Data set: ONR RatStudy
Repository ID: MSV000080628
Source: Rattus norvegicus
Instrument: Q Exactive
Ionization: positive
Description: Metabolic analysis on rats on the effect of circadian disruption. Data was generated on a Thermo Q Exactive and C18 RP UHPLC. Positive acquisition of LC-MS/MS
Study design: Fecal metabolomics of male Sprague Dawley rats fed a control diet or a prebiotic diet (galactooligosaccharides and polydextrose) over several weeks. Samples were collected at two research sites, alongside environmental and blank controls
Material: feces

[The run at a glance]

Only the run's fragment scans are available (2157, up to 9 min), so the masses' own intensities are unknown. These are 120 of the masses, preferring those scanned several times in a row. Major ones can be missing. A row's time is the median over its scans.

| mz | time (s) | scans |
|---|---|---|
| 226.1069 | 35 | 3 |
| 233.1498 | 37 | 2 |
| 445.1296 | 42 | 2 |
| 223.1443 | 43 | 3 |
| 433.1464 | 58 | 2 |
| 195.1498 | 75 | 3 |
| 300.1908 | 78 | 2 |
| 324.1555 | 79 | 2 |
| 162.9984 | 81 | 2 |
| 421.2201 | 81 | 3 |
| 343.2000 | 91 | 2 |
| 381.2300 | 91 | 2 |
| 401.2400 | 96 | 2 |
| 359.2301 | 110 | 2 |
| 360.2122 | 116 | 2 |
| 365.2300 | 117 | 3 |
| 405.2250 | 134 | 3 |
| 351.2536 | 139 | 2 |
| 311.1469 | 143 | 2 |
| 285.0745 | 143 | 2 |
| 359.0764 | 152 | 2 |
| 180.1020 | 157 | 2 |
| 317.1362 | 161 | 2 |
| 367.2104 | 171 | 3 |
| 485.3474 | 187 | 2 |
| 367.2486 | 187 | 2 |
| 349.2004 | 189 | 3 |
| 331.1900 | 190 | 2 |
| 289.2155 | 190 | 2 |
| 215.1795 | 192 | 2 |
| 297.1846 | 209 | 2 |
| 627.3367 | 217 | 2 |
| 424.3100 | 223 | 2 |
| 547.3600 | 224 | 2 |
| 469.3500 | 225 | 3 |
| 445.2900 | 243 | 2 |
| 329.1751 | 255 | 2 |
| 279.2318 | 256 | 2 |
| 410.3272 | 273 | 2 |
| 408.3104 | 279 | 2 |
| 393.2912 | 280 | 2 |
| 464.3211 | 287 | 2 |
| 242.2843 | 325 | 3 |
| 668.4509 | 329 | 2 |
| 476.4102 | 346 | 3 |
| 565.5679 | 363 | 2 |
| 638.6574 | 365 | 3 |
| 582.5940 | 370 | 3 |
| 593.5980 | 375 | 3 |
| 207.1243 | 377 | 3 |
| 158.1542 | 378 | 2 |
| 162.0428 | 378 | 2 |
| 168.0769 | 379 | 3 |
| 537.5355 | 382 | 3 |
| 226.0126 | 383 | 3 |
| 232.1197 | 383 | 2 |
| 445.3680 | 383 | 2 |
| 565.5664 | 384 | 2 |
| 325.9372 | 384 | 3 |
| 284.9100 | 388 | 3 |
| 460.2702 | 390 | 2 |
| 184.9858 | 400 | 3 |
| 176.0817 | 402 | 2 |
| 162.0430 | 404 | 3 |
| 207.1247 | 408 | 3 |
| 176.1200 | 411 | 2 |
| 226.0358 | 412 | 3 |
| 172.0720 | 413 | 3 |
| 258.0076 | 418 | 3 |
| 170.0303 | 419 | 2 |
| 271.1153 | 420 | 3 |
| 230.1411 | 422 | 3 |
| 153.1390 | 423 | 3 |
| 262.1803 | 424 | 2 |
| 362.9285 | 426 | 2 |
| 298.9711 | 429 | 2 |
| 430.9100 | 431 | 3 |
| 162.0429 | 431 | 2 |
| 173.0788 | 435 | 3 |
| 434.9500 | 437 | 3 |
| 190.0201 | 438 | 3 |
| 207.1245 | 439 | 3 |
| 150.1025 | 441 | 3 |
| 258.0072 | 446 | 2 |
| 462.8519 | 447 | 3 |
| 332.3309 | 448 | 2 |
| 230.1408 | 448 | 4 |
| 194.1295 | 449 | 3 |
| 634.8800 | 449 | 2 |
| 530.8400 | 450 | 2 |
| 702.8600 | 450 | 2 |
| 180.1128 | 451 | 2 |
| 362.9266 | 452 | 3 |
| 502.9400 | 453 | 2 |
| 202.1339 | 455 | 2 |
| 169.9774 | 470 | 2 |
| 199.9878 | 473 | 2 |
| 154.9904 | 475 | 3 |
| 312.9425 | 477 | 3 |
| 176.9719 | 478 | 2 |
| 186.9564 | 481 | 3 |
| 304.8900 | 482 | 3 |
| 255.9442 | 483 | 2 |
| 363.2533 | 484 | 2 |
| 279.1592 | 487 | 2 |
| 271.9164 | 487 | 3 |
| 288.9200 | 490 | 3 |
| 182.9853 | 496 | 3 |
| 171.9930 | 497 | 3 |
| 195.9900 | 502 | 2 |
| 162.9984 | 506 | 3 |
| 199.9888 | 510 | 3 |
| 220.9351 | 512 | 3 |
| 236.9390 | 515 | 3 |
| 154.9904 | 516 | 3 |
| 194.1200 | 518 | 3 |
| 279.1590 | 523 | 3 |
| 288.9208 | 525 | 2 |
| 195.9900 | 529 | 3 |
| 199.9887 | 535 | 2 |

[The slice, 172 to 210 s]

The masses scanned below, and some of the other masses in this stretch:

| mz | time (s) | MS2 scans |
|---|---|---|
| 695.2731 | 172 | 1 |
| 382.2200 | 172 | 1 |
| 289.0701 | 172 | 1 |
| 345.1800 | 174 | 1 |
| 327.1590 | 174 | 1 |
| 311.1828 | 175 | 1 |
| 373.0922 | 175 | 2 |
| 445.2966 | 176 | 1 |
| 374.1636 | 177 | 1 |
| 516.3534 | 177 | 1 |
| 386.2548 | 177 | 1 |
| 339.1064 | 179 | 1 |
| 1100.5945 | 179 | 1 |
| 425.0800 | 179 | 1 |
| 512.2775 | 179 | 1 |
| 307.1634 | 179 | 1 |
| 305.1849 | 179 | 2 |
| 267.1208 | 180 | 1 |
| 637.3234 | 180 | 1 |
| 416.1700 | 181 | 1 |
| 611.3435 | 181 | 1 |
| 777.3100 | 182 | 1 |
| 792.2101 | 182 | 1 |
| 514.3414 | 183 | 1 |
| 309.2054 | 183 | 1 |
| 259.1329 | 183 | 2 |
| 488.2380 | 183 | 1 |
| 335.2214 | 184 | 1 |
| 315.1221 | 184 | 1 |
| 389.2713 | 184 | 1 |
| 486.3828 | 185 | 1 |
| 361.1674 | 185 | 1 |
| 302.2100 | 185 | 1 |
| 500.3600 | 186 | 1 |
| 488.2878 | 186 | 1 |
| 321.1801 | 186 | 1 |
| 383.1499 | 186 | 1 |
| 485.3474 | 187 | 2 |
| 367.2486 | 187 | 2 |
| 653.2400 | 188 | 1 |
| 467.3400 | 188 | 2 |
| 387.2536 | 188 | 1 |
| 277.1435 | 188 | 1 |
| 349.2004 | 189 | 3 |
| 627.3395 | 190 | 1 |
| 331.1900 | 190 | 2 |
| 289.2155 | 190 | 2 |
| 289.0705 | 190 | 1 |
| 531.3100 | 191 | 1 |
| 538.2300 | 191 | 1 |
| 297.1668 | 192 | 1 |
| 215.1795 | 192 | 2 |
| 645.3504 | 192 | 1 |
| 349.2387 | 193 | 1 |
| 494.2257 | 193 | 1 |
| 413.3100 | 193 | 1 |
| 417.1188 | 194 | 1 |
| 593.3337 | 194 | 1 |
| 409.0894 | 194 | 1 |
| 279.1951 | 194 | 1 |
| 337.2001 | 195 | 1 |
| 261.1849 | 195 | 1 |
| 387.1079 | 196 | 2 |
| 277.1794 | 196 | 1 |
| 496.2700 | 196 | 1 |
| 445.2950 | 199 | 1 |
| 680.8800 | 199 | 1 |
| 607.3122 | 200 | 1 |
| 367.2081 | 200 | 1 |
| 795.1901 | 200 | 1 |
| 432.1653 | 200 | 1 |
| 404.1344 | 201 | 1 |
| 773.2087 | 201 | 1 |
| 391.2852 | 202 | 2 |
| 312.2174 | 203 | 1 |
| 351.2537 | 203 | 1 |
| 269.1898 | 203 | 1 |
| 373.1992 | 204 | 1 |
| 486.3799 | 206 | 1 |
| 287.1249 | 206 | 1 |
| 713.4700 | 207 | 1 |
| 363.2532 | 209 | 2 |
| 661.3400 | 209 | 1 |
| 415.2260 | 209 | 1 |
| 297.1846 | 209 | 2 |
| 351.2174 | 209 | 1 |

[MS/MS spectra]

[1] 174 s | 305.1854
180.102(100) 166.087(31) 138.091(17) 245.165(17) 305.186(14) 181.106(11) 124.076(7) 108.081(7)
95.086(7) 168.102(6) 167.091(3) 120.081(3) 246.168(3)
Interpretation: The ion is C17H25N2O3+.
Peaks:
  m/z 95.086 C7H11+
  m/z 108.081 C7H10N+
  m/z 124.076 C7H10NO+
  m/z 138.091 C8H12NO+
  m/z 166.087 C9H12NO2+
  m/z 168.102 C9H14NO2+
  m/z 180.102 C10H14NO2+
  m/z 245.165 C15H21N2O+
  m/z 305.186 precursor

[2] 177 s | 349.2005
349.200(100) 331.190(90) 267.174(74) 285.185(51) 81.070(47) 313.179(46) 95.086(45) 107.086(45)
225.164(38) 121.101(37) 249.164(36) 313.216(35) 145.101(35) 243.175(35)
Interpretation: The ion is C20H29O5+.
Peaks:
  m/z 81.070 C6H9+
  m/z 95.086 C7H11+
  m/z 107.086 C8H11+
  m/z 121.101 C9H13+
  m/z 145.101 C11H13+
  m/z 225.164 C17H21+
  m/z 243.175 C17H23O+
  m/z 249.164 C19H21+
  m/z 267.174 C19H23O+
  m/z 285.185 C19H25O2+
  m/z 313.179 C20H25O3+
  m/z 331.190 C20H27O4+
  m/z 349.200 precursor

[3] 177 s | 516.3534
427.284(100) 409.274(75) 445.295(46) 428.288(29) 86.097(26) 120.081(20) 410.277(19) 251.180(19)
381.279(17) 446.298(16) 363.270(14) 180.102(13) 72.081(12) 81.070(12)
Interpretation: The ion is C27H50NO8+. Class: Steroids and steroid derivatives.
Peaks:
  m/z 81.070 C6H9+
  m/z 180.102 C10H14NO2+
  m/z 251.180 C19H23+
  m/z 381.279 C26H37O2+
  m/z 427.284 C27H39O4+
  m/z 445.295 C27H41O5+

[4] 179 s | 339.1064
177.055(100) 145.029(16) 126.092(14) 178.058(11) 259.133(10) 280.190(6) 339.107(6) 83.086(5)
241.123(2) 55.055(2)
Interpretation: The ion is C16H19O8+. Class: Cinnamic acids and derivatives.
Peaks:
  m/z 83.086 C6H11+
  m/z 145.029 C9H5O2+
  m/z 177.055 C10H9O3+
  m/z 339.107 precursor

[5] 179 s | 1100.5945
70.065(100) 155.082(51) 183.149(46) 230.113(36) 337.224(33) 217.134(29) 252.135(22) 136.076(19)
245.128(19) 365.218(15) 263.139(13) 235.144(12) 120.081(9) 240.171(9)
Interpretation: Small ions: 120.081 C8H10N+, 70.065 C4H8N+. Commonly read as 70.065 (proline immonium), though other structures fit.

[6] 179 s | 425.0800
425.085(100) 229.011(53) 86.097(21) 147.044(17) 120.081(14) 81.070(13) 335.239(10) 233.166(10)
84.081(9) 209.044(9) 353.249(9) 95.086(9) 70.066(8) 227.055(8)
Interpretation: Small ions: 120.081 C8H10N+, 95.086 C7H11+, 86.097 C5H12N+, 84.081 C5H10N+, 81.070 C6H9+, 70.066 C4H8N+. Commonly read as 120.081 (phenylalanine immonium), 86.097 (leucine or isoleucine immonium), 84.081 (lysine or pipecolate immonium), though other structures fit.

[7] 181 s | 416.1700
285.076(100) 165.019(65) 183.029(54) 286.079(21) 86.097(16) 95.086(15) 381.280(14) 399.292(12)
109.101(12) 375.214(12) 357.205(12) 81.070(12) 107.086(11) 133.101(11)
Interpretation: Tentative composition C22H26NO7+.
Peaks:
  m/z 81.070 C6H9+
  m/z 86.097 C5H12N+
  m/z 95.086 C7H11+
  m/z 107.086 C8H11+
  m/z 109.101 C8H13+
  m/z 133.101 C10H13+
  m/z 165.019 C8H5O4+
  m/z 183.029 C8H7O5+
  m/z 285.076 C16H13O5+

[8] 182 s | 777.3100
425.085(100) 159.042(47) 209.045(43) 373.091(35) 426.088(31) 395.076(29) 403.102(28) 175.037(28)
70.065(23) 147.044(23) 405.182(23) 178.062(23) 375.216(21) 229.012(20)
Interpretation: Small ions: 70.065 C4H8N+. Commonly read as 70.065 (proline immonium), though other structures fit.

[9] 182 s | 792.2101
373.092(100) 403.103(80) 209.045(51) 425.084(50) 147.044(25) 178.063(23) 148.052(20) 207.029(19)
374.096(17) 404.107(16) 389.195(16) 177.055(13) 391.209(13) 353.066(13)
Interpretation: Not annotated.

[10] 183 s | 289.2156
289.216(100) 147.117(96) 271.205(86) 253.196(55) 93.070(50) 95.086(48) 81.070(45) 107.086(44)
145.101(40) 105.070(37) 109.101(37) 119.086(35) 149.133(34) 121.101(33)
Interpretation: The ion is C19H29O2+.
Peaks:
  m/z 81.070 C6H9+
  m/z 93.070 C7H9+
  m/z 95.086 C7H11+
  m/z 105.070 C8H9+
  m/z 107.086 C8H11+
  m/z 109.101 C8H13+
  m/z 119.086 C9H11+
  m/z 121.101 C9H13+
  m/z 145.101 C11H13+
  m/z 147.117 C11H15+
  m/z 149.133 C11H17+
  m/z 253.196 C19H25+
  m/z 271.205 C19H27O+
  m/z 289.216 precursor

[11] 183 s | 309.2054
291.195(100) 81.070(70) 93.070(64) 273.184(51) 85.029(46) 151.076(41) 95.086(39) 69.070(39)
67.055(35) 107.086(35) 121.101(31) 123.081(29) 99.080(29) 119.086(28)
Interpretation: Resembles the [M+H-2H2O]+ spectrum of FA 18:2;O3 (m/z 293.2111); the precursor differs by +O. That gives C18H29O4+. The scaffold is a hypothesis.
Peaks:
  m/z 67.055 C5H7+
  m/z 69.070 C5H9+
  m/z 81.070 C6H9+
  m/z 93.070 C7H9+
  m/z 95.086 C7H11+
  m/z 99.080 C6H11O+
  m/z 107.086 C8H11+
  m/z 119.086 C9H11+
  m/z 121.101 C9H13+
  m/z 123.081 C8H11O+
  m/z 151.076 C9H11O2+
  m/z 273.184 C18H25O2+
  m/z 291.195 C18H27O3+

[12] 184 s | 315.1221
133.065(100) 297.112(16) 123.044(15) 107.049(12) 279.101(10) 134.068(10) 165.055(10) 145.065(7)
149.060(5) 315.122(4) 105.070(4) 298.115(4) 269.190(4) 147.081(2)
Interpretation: The ion is C18H19O5+. Class: Furanoid lignans.
Peaks:
  m/z 107.049 C7H7O+
  m/z 123.044 C7H7O2+
  m/z 133.065 C9H9O+
  m/z 145.065 C10H9O+
  m/z 149.060 C9H9O2+
  m/z 165.055 C9H9O3+
  m/z 279.101 C18H15O3+
  m/z 297.112 C18H17O4+
  m/z 315.122 precursor

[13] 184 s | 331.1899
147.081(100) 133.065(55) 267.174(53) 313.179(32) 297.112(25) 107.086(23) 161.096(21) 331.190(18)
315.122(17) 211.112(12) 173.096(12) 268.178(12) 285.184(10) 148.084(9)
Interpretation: The ion is C18H28NaO4+. This ion alone may not settle the call.
Peaks:
  m/z 107.086 C8H11+
  m/z 133.065 C9H9O+
  m/z 147.081 C10H11O+
  m/z 161.096 C11H13O+
  m/z 173.096 C12H13O+
  m/z 211.112 C15H15O+
  m/z 285.184 C17H26NaO2+
  m/z 313.179 C18H26NaO3+
  m/z 331.190 precursor

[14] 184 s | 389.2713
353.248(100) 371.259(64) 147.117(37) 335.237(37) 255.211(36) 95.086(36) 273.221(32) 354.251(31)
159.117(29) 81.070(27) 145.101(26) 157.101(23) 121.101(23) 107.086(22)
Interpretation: The ion is C24H37O4+. Class: Steroids and steroid derivatives.
Peaks:
  m/z 81.070 C6H9+
  m/z 95.086 C7H11+
  m/z 107.086 C8H11+
  m/z 121.101 C9H13+
  m/z 145.101 C11H13+
  m/z 147.117 C11H15+
  m/z 157.101 C12H13+
  m/z 159.117 C12H15+
  m/z 255.211 C19H27+
  m/z 273.221 C19H29O+
  m/z 335.237 C24H31O+
  m/z 353.248 C24H33O2+
  m/z 371.259 C24H35O3+

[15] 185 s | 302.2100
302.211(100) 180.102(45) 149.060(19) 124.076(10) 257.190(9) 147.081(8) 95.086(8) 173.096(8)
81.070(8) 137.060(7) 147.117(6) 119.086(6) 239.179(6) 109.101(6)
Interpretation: Ranked ion formulas (unconfirmed): C19H28NO2+, score 0.63. Assuming C19H28NO2+: fragment formulas: 257.190 C18H25O+, 239.179 C18H23+, 180.102 C10H14NO2+, 173.096 C12H13O+, 149.060 C9H9O2+, 147.117 C11H15+, 147.081 C10H11O+, 137.060 C8H9O2+, 119.086 C9H11+, 109.101 C8H13+, 95.086 C7H11+, 81.070 C6H9+.

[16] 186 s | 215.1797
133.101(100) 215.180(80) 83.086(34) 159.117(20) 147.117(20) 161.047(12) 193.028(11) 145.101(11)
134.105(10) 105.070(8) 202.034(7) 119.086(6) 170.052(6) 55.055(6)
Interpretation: The ion is C16H23+.
Peaks:
  m/z 55.055 C4H7+
  m/z 83.086 C6H11+
  m/z 105.070 C8H9+
  m/z 119.086 C9H11+
  m/z 133.101 C10H13+
  m/z 145.101 C11H13+
  m/z 147.117 C11H15+
  m/z 159.117 C12H15+
  m/z 215.180 precursor

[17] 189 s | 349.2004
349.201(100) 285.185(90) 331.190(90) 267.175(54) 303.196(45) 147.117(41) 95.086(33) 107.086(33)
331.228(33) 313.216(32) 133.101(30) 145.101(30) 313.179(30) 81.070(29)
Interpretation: The ion is C20H29O5+.
Peaks:
  m/z 81.070 C6H9+
  m/z 95.086 C7H11+
  m/z 107.086 C8H11+
  m/z 133.101 C10H13+
  m/z 145.101 C11H13+
  m/z 147.117 C11H15+
  m/z 267.175 C19H23O+
  m/z 285.185 C19H25O2+
  m/z 303.196 C19H27O3+
  m/z 313.179 C20H25O3+
  m/z 331.190 C20H27O4+
  m/z 349.201 precursor

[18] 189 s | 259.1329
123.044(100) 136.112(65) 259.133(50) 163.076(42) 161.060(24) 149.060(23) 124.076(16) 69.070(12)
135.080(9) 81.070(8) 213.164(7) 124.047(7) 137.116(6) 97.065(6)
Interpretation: The ion is C16H19O3+.
Peaks:
  m/z 69.070 C5H9+
  m/z 81.070 C6H9+
  m/z 97.065 C6H9O+
  m/z 123.044 C7H7O2+
  m/z 135.080 C9H11O+
  m/z 149.060 C9H9O2+
  m/z 161.060 C10H9O2+
  m/z 163.076 C10H11O2+
  m/z 259.133 precursor

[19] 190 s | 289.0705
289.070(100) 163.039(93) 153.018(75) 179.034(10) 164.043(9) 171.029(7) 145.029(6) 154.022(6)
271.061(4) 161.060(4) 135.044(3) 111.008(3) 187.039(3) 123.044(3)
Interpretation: [M+H]+ of Eriodictyol (C15H12O6); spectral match. O=C1CC(c2ccc(O)c(O)c2)Oc2cc(O)cc(O)c21 Alternative with the same formula: 3-(3,4-Dihydroxyphenyl)-1-(2,4,6-trihydroxyphenyl)prop-2-en-1-one (O=C(C=Cc1ccc(O)c(O)c1)c1c(O)cc(O)cc1O). Compound class: Phenylpropanoids and polyketides / Flavonoids.
Peaks:
  m/z 111.008 C5H3O3+
  m/z 123.044 C7H7O2+
  m/z 135.044 C8H7O2+
  m/z 145.029 C9H5O2+
  m/z 153.018 C7H5O4+
  m/z 161.060 C10H9O2+
  m/z 163.039 C9H7O3+
  m/z 171.029 C7H7O5+
  m/z 179.034 C9H7O4+
  m/z 187.039 C11H7O3+
  m/z 271.061 C15H11O5+
  m/z 289.070 precursor

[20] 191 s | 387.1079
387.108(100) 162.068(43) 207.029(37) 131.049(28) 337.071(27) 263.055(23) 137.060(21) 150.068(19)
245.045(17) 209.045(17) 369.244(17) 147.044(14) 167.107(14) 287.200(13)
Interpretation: C20H19O8+; most likely C20H18O8 as [M+H]+. No structure assigned. Class: Coumarinolignans.
Structure candidates for C20H18O8 [M+H]+, most likely first:
  Cleomiscosin A, COc1cc(C2Oc3c(OC)cc4ccc(=O)oc4c3OC2CO)ccc1O, p=25%
  Cleomiscosin B, COc1cc(C2Oc3c(c(OC)cc4ccc(=O)oc34)OC2CO)ccc1O, p=21%
  COc1ccc(C2Oc3c(OC)cc4ccc(=O)oc4c3OC2CO)cc1O, p=6%
  something else, p=48%
Peaks:
  m/z 131.049 C9H7O+
  m/z 137.060 C8H9O2+
  m/z 147.044 C9H7O2+
  m/z 150.068 C9H10O2+•
  m/z 162.068 C10H10O2+•
  m/z 207.029 C10H7O5+
  m/z 209.045 C10H9O5+
  m/z 245.045 C13H9O5+
  m/z 263.055 C13H11O6+
  m/z 337.071 C19H13O6+
  m/z 387.108 precursor

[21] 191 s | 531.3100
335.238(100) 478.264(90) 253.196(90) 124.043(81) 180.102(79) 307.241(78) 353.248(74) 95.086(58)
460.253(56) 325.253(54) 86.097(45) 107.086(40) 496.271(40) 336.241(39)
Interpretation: [M+NH4]+ of C26H43NO7S; a weak lead is CC(C=CC(=O)NCCS(=O)(=O)O)C1CCC2C3C(O)C(O)C4CC(O)CCC4(C)C3CCC12C or something close to it. Class: Steroids and steroid derivatives.
Structure candidates for C26H43NO7S [M+NH4]+, most likely first:
  CC(C=CC(=O)NCCS(=O)(=O)O)C1CCC2C3C(O)C(O)C4CC(O)CCC4(C)C3CCC12C, p=43%
  something else, p=57%
Peaks:
  m/z 86.097 C5H12N+
  m/z 95.086 C7H11+
  m/z 107.086 C8H11+
  m/z 124.043 C3H10NO2S+
  m/z 180.102 C10H14NO2+
  m/z 253.196 C19H25+
  m/z 325.253 C23H33O+
  m/z 460.253 C26H38NO4S+
  m/z 478.264 C26H40NO5S+
  m/z 496.271 C26H42NO6S+

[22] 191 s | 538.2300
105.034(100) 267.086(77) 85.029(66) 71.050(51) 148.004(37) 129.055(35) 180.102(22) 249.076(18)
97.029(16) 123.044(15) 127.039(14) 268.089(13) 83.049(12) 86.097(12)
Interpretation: The ion is C26H36NO11+.
Peaks:
  m/z 71.050 C4H7O+
  m/z 83.049 C5H7O+
  m/z 85.029 C4H5O2+
  m/z 97.029 C5H5O2+
  m/z 105.034 C7H5O+
  m/z 123.044 C7H7O2+
  m/z 127.039 C6H7O3+
  m/z 129.055 C6H9O3+
  m/z 180.102 C10H14NO2+
  m/z 249.076 C13H13O5+
  m/z 267.086 C13H15O6+

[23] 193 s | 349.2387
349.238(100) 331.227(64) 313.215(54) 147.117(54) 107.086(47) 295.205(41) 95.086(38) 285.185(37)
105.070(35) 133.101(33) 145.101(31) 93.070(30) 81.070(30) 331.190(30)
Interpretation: The ion is C21H33O4+.
Peaks:
  m/z 81.070 C6H9+
  m/z 93.070 C7H9+
  m/z 95.086 C7H11+
  m/z 105.070 C8H9+
  m/z 107.086 C8H11+
  m/z 133.101 C10H13+
  m/z 145.101 C11H13+
  m/z 147.117 C11H15+
  m/z 285.185 C19H25O2+
  m/z 295.205 C21H27O+
  m/z 313.215 C21H29O2+
  m/z 331.227 C21H31O3+
  m/z 349.238 precursor

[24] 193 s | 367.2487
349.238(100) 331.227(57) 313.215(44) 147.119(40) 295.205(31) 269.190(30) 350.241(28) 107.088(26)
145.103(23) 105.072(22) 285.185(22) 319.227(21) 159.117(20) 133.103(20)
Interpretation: C21H35O5+; most likely C21H34O5 as [M+H]+. No structure assigned. Class: Steroids and steroid derivatives.
Structure candidates for C21H34O5 [M+H]+, most likely first:
  Cortolone, CC12CCC(O)CC1CCC1C2C(=O)CC2(C)C1CCC2(O)C(O)CO, p=36%
  CC12CC(=O)C3C(CCC4C(O)C(O)CCC43C)C1CCC2C(O)CO (in silico), p=3%
  something else, p=61%
Peaks:
  m/z 159.117 C12H15+
  m/z 269.190 C19H25O+
  m/z 285.185 C19H25O2+
  m/z 295.205 C21H27O+
  m/z 313.215 C21H29O2+
  m/z 319.227 C20H31O3+
  m/z 331.227 C21H31O3+
  m/z 349.238 C21H33O4+

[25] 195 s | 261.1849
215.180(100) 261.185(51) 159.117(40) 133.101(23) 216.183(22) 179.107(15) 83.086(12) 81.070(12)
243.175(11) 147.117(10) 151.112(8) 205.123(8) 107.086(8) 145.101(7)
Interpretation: The ion is C17H25O2+.
Peaks:
  m/z 81.070 C6H9+
  m/z 83.086 C6H11+
  m/z 107.086 C8H11+
  m/z 133.101 C10H13+
  m/z 145.101 C11H13+
  m/z 147.117 C11H15+
  m/z 151.112 C10H15O+
  m/z 159.117 C12H15+
  m/z 179.107 C11H15O2+
  m/z 205.123 C13H17O2+
  m/z 215.180 C16H23+
  m/z 243.175 C17H23O+
  m/z 261.185 precursor

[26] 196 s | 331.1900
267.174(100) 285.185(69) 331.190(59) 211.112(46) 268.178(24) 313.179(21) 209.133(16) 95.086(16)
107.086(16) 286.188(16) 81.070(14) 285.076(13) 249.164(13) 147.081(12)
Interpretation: The ion is C20H27O4+.
Peaks:
  m/z 81.070 C6H9+
  m/z 95.086 C7H11+
  m/z 107.086 C8H11+
  m/z 147.081 C10H11O+
  m/z 209.133 C16H17+
  m/z 211.112 C15H15O+
  m/z 249.164 C19H21+
  m/z 267.174 C19H23O+
  m/z 285.185 C19H25O2+
  m/z 313.179 C20H25O3+
  m/z 331.190 precursor

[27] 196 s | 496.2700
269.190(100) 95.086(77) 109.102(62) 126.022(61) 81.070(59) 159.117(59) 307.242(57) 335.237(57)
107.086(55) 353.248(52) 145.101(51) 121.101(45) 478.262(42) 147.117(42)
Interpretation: Appears at about the same time as scan 21, and the two masses fit one molecule, C26H43NO7S, as [M+NH4]+ there and [M+H-H2O]+ here. So this ion is probably C26H42NO6S+.
Structure candidates, most likely first:
  CC(=CCC(=O)NCCS(=O)(=O)O)C1CCC2C3C(=O)CC4CC(O)CCC4(C)C3CCC12C as [M+H]+ (in silico), p=11%
  CC(CCC(=O)NCCS(=O)(=O)O)C1CCC2C3CCC4CC(O)CCC4(C)C3=CC(=O)C12C as [M+H]+ (in silico), p=6%
  CC(C=CC(=O)NCCS(=O)(=O)O)C1CCC2C3C(O)C(O)C4CC(O)CCC4(C)C3CCC12C as [M+H-H2O]+, p=3%
  something else, p=80%
Peaks:
  m/z 81.070 C6H9+
  m/z 95.086 C7H11+
  m/z 107.086 C8H11+
  m/z 109.102 C8H13+
  m/z 121.101 C9H13+
  m/z 126.022 C2H8NO3S+
  m/z 145.101 C11H13+
  m/z 147.117 C11H15+
  m/z 159.117 C12H15+
  m/z 269.190 C19H25O+
  m/z 307.242 C23H31+
  m/z 335.237 C24H31O+
  m/z 353.248 C24H33O2+
  m/z 478.262 C26H40NO5S+

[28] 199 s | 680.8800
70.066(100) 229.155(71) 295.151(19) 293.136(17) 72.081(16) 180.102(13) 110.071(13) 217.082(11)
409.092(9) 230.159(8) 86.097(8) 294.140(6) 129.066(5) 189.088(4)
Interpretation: Small ions: 86.097 C5H12N+, 72.081 C4H10N+, 70.066 C4H8N+. Commonly read as 70.066 (proline immonium), though other structures fit.

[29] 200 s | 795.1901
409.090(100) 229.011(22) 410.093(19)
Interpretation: Comes out with scan 20, and together they fit one molecule, C20H18O8, as [M+H]+ there and [2M+Na]+ here. The ion is then C40H36NaO16+.
Peaks:
  m/z 229.011 C10H6NaO5+

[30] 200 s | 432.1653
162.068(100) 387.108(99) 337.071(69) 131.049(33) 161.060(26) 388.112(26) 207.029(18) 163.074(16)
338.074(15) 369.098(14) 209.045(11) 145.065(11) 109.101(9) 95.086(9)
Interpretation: C22H26NO8+; most likely C22H22O8 as [M+NH4]+. No structure assigned. Class: Coumarinolignans.
Structure candidates for C22H22O8 [M+NH4]+, most likely first:
  CCOc1ccc(C2Oc3c(c(OC)cc4ccc(=O)oc34)OC2CO)cc1OC, p=12%
  something else, p=88%
Peaks:
  m/z 95.086 C7H11+
  m/z 109.101 C8H13+
  m/z 131.049 C9H7O+
  m/z 145.065 C10H9O+
  m/z 161.060 C10H9O2+
  m/z 162.068 C10H10O2+•
  m/z 207.029 C10H7O5+
  m/z 209.045 C10H9O5+
  m/z 337.071 C19H13O6+
  m/z 369.098 C20H17O7+
  m/z 387.108 C20H19O8+

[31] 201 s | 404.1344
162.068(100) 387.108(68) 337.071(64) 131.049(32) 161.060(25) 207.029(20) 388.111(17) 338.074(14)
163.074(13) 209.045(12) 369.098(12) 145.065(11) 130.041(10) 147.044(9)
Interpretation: Comes out with scan 20, and together they fit one molecule, C20H18O8, as [M+H]+ there and [M+NH4]+ here. Cleomiscosin A, COc1cc(C2Oc3c(OC)cc4ccc(=O)oc4c3OC2CO)ccc1O or a close isomer (C20H18O8, [M+NH4]+). Class: Coumarinolignans.
Structure candidates for C20H18O8 [M+NH4]+, most likely first:
  Cleomiscosin A, COc1cc(C2Oc3c(OC)cc4ccc(=O)oc4c3OC2CO)ccc1O, p=37%
  Cleomiscosin B, COc1cc(C2Oc3c(c(OC)cc4ccc(=O)oc34)OC2CO)ccc1O, p=19%
  COc1ccc(C2Oc3c(OC)cc4ccc(=O)oc4c3OC2CO)cc1O, p=5%
  something else, p=39%
Peaks:
  m/z 130.041 C9H6O+•
  m/z 131.049 C9H7O+
  m/z 145.065 C10H9O+
  m/z 147.044 C9H7O2+
  m/z 161.060 C10H9O2+
  m/z 162.068 C10H10O2+•
  m/z 207.029 C10H7O5+
  m/z 209.045 C10H9O5+
  m/z 337.071 C19H13O6+
  m/z 369.098 C20H17O7+
  m/z 387.108 C20H19O8+

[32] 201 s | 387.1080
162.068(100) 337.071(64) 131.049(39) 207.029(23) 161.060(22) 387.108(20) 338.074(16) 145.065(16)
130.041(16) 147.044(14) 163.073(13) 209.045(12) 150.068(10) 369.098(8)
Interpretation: Appears at about the same time as scan 31, and the two masses fit one molecule, C20H18O8, as [M+NH4]+ there and [M+H]+ here. C20H18O8, seen as [M+H]+. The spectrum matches Cleomiscosin A, COc1cc(C2Oc3c(OC)cc4ccc(=O)oc4c3OC2CO)ccc1O (MSI level 2). No standard was run, so an isomer is possible. Compound class: Lignans, neolignans and related compounds > Coumarinolignans.
Peaks:
  m/z 130.041 C9H6O+•
  m/z 131.049 C9H7O+
  m/z 145.065 C10H9O+
  m/z 147.044 C9H7O2+
  m/z 161.060 C10H9O2+
  m/z 162.068 C10H10O2+•
  m/z 207.029 C10H7O5+
  m/z 209.045 C10H9O5+
  m/z 337.071 C19H13O6+
  m/z 369.098 C20H17O7+
  m/z 387.108 precursor

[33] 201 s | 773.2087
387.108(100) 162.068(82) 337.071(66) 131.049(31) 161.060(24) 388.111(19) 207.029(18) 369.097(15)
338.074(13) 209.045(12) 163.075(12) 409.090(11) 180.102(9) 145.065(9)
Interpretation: Comes out with scan 31, and the two masses fit one molecule, C20H18O8, as [M+NH4]+ there and [2M+H]+ here. [2M+H]+ of C20H18O8; probably Cleomiscosin A, COc1cc(C2Oc3c(OC)cc4ccc(=O)oc4c3OC2CO)ccc1O or a near isomer. Class: Coumarinolignans. This ion alone may not settle the call.
Peaks:
  m/z 131.049 C9H7O+
  m/z 145.065 C10H9O+
  m/z 161.060 C10H9O2+
  m/z 162.068 C10H10O2+•
  m/z 163.075 C10H11O2+
  m/z 207.029 C10H7O5+
  m/z 209.045 C10H9O5+
  m/z 337.071 C19H13O6+
  m/z 369.097 C20H17O7+
  m/z 387.108 C20H19O8+
  m/z 409.090 C22H17O8+

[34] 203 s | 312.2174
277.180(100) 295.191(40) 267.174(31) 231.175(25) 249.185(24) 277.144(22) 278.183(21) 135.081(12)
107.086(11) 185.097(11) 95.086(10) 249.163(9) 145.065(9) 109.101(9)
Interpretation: C17H30NO4+; most likely C17H26O4 as [M+NH4]+. No structure assigned.
Peaks:
  m/z 95.086 C7H11+
  m/z 107.086 C8H11+
  m/z 109.101 C8H13+
  m/z 135.081 C9H11O+
  m/z 145.065 C10H9O+
  m/z 231.175 C16H23O+
  m/z 249.185 C16H25O2+
  m/z 277.180 C17H25O3+
  m/z 295.191 C17H27O4+

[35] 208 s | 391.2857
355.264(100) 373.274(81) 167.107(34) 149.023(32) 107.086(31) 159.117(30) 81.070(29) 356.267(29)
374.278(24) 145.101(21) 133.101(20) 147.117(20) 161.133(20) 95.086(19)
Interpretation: The ion is C24H39O4+. Class: Steroids and steroid derivatives.
Peaks:
  m/z 81.070 C6H9+
  m/z 95.086 C7H11+
  m/z 107.086 C8H11+
  m/z 133.101 C10H13+
  m/z 145.101 C11H13+
  m/z 147.117 C11H15+
  m/z 149.023 C8H5O3+
  m/z 159.117 C12H15+
  m/z 161.133 C12H17+
  m/z 167.107 C10H15O2+
  m/z 355.264 C24H35O2+
  m/z 373.274 C24H37O3+

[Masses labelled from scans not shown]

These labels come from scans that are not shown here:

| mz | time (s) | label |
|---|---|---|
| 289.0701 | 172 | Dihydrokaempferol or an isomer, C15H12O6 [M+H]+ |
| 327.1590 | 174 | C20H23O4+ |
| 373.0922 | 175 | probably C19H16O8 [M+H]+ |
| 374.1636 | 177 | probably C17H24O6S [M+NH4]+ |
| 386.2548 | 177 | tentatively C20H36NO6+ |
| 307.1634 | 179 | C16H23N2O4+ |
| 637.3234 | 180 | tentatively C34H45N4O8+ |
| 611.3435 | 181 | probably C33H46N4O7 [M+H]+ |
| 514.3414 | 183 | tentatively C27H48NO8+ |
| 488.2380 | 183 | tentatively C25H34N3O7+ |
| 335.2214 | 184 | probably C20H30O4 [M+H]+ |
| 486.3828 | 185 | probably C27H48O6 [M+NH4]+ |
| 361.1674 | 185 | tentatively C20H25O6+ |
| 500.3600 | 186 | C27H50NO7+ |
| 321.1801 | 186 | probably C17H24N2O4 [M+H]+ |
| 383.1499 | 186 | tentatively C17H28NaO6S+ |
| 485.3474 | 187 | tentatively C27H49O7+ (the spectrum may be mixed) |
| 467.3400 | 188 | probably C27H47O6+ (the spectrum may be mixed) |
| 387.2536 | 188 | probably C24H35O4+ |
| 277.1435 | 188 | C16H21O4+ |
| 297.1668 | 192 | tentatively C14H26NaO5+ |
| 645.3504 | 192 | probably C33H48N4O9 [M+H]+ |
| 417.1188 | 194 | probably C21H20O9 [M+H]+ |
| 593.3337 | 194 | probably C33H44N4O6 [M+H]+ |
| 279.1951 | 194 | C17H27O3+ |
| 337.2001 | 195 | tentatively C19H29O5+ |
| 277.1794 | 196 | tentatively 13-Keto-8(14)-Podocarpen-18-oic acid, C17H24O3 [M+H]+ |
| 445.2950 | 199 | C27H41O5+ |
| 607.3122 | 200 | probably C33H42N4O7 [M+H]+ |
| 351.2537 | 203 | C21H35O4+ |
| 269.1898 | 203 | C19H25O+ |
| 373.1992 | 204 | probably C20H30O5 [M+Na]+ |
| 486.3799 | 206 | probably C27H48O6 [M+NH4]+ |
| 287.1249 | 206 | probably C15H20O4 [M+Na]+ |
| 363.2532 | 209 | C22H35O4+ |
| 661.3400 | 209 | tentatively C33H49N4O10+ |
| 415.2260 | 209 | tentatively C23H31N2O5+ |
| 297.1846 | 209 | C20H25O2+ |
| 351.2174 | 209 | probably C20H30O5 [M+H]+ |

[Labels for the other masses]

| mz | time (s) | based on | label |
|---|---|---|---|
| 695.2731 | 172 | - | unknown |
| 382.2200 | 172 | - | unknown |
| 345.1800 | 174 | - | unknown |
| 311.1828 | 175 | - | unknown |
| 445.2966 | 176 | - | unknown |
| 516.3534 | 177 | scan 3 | C27H50NO8+ |
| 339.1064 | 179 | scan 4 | C16H19O8+ |
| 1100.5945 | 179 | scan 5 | unknown |
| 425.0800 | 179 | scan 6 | unknown |
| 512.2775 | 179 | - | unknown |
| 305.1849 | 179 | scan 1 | C17H25N2O3+ |
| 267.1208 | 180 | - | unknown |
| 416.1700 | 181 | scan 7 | tentatively C22H26NO7+ |
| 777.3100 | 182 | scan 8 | unknown |
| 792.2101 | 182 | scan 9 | unknown |
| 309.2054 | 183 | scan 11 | C18H29O4+ |
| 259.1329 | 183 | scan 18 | C16H19O3+ |
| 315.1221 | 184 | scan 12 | C18H19O5+ |
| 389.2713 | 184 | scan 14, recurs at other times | C24H37O4+ (perhaps background, or a peak's tail) |
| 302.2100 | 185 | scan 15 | unknown |
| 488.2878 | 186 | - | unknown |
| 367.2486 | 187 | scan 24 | probably C21H34O5 [M+H]+ |
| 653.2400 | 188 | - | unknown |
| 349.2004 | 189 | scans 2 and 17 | C20H29O5+ |
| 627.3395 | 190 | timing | probably [M+H-H2O]+ of the molecule that gives 645.3504 (C33H48N4O9) |
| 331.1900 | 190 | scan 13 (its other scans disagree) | probably C18H28NaO4+ |
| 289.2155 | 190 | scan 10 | C19H29O2+ |
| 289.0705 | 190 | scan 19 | putatively Eriodictyol or an isomer, C15H12O6 [M+H]+ |
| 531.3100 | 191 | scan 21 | tentatively CC(C=CC(=O)NCCS(=O)(=O)O)C1CCC2C3C(O)C(O)C4CC(O)CCC4(C)C3CCC12C or an isomer, C26H43NO7S [M+NH4]+ |
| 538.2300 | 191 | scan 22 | C26H36NO11+ |
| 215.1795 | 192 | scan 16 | C16H23+ |
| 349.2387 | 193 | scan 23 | C21H33O4+ |
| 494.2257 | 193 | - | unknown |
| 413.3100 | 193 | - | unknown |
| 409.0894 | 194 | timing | probably [M+Na]+ of the molecule that gives 387.1079 (putatively Cleomiscosin A) |
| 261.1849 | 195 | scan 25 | C17H25O2+ |
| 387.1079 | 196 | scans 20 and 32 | putatively Cleomiscosin A, C20H18O8 [M+H]+ |
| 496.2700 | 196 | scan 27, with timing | probably [M+H-H2O]+ of the molecule that gives 531.3100 (C26H43NO7S) |
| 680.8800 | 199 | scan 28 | unknown |
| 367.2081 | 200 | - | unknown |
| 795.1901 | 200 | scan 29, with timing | probably [2M+Na]+ of the molecule that gives 387.1079 (putatively Cleomiscosin A) |
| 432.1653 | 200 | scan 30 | probably C22H22O8 [M+NH4]+ |
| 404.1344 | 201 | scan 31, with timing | probably [M+NH4]+ of the molecule that gives 387.1079 (putatively Cleomiscosin A) |
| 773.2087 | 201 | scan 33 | likely Cleomiscosin A or an isomer, C20H18O8 [2M+H]+ |
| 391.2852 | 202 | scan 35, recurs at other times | C24H39O4+ (perhaps background, or a peak's tail) |
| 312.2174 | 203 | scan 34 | probably C17H26O4 [M+NH4]+ |
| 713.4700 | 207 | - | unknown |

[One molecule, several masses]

- At 191 s, 2 masses probably come from one molecule, tentatively CC(C=CC(=O)NCCS(=O)(=O)O)C1CCC2C3C(O)C(O)C4CC(O)CCC4(C)C3CCC12C or an isomer (C26H43NO7S): 531.3100 [M+NH4]+ and 496.2700 [M+H-H2O]+.
- At 192 s, 2 masses probably come from one molecule, C33H48N4O9: 645.3504 [M+H]+ and 627.3395 [M+H-H2O]+.
- At 196 s, 4 masses probably come from one molecule, putatively Cleomiscosin A (C20H18O8): 387.1079 [M+H]+, 409.0894 [M+Na]+, 404.1344 [M+NH4]+ and 795.1901 [2M+Na]+.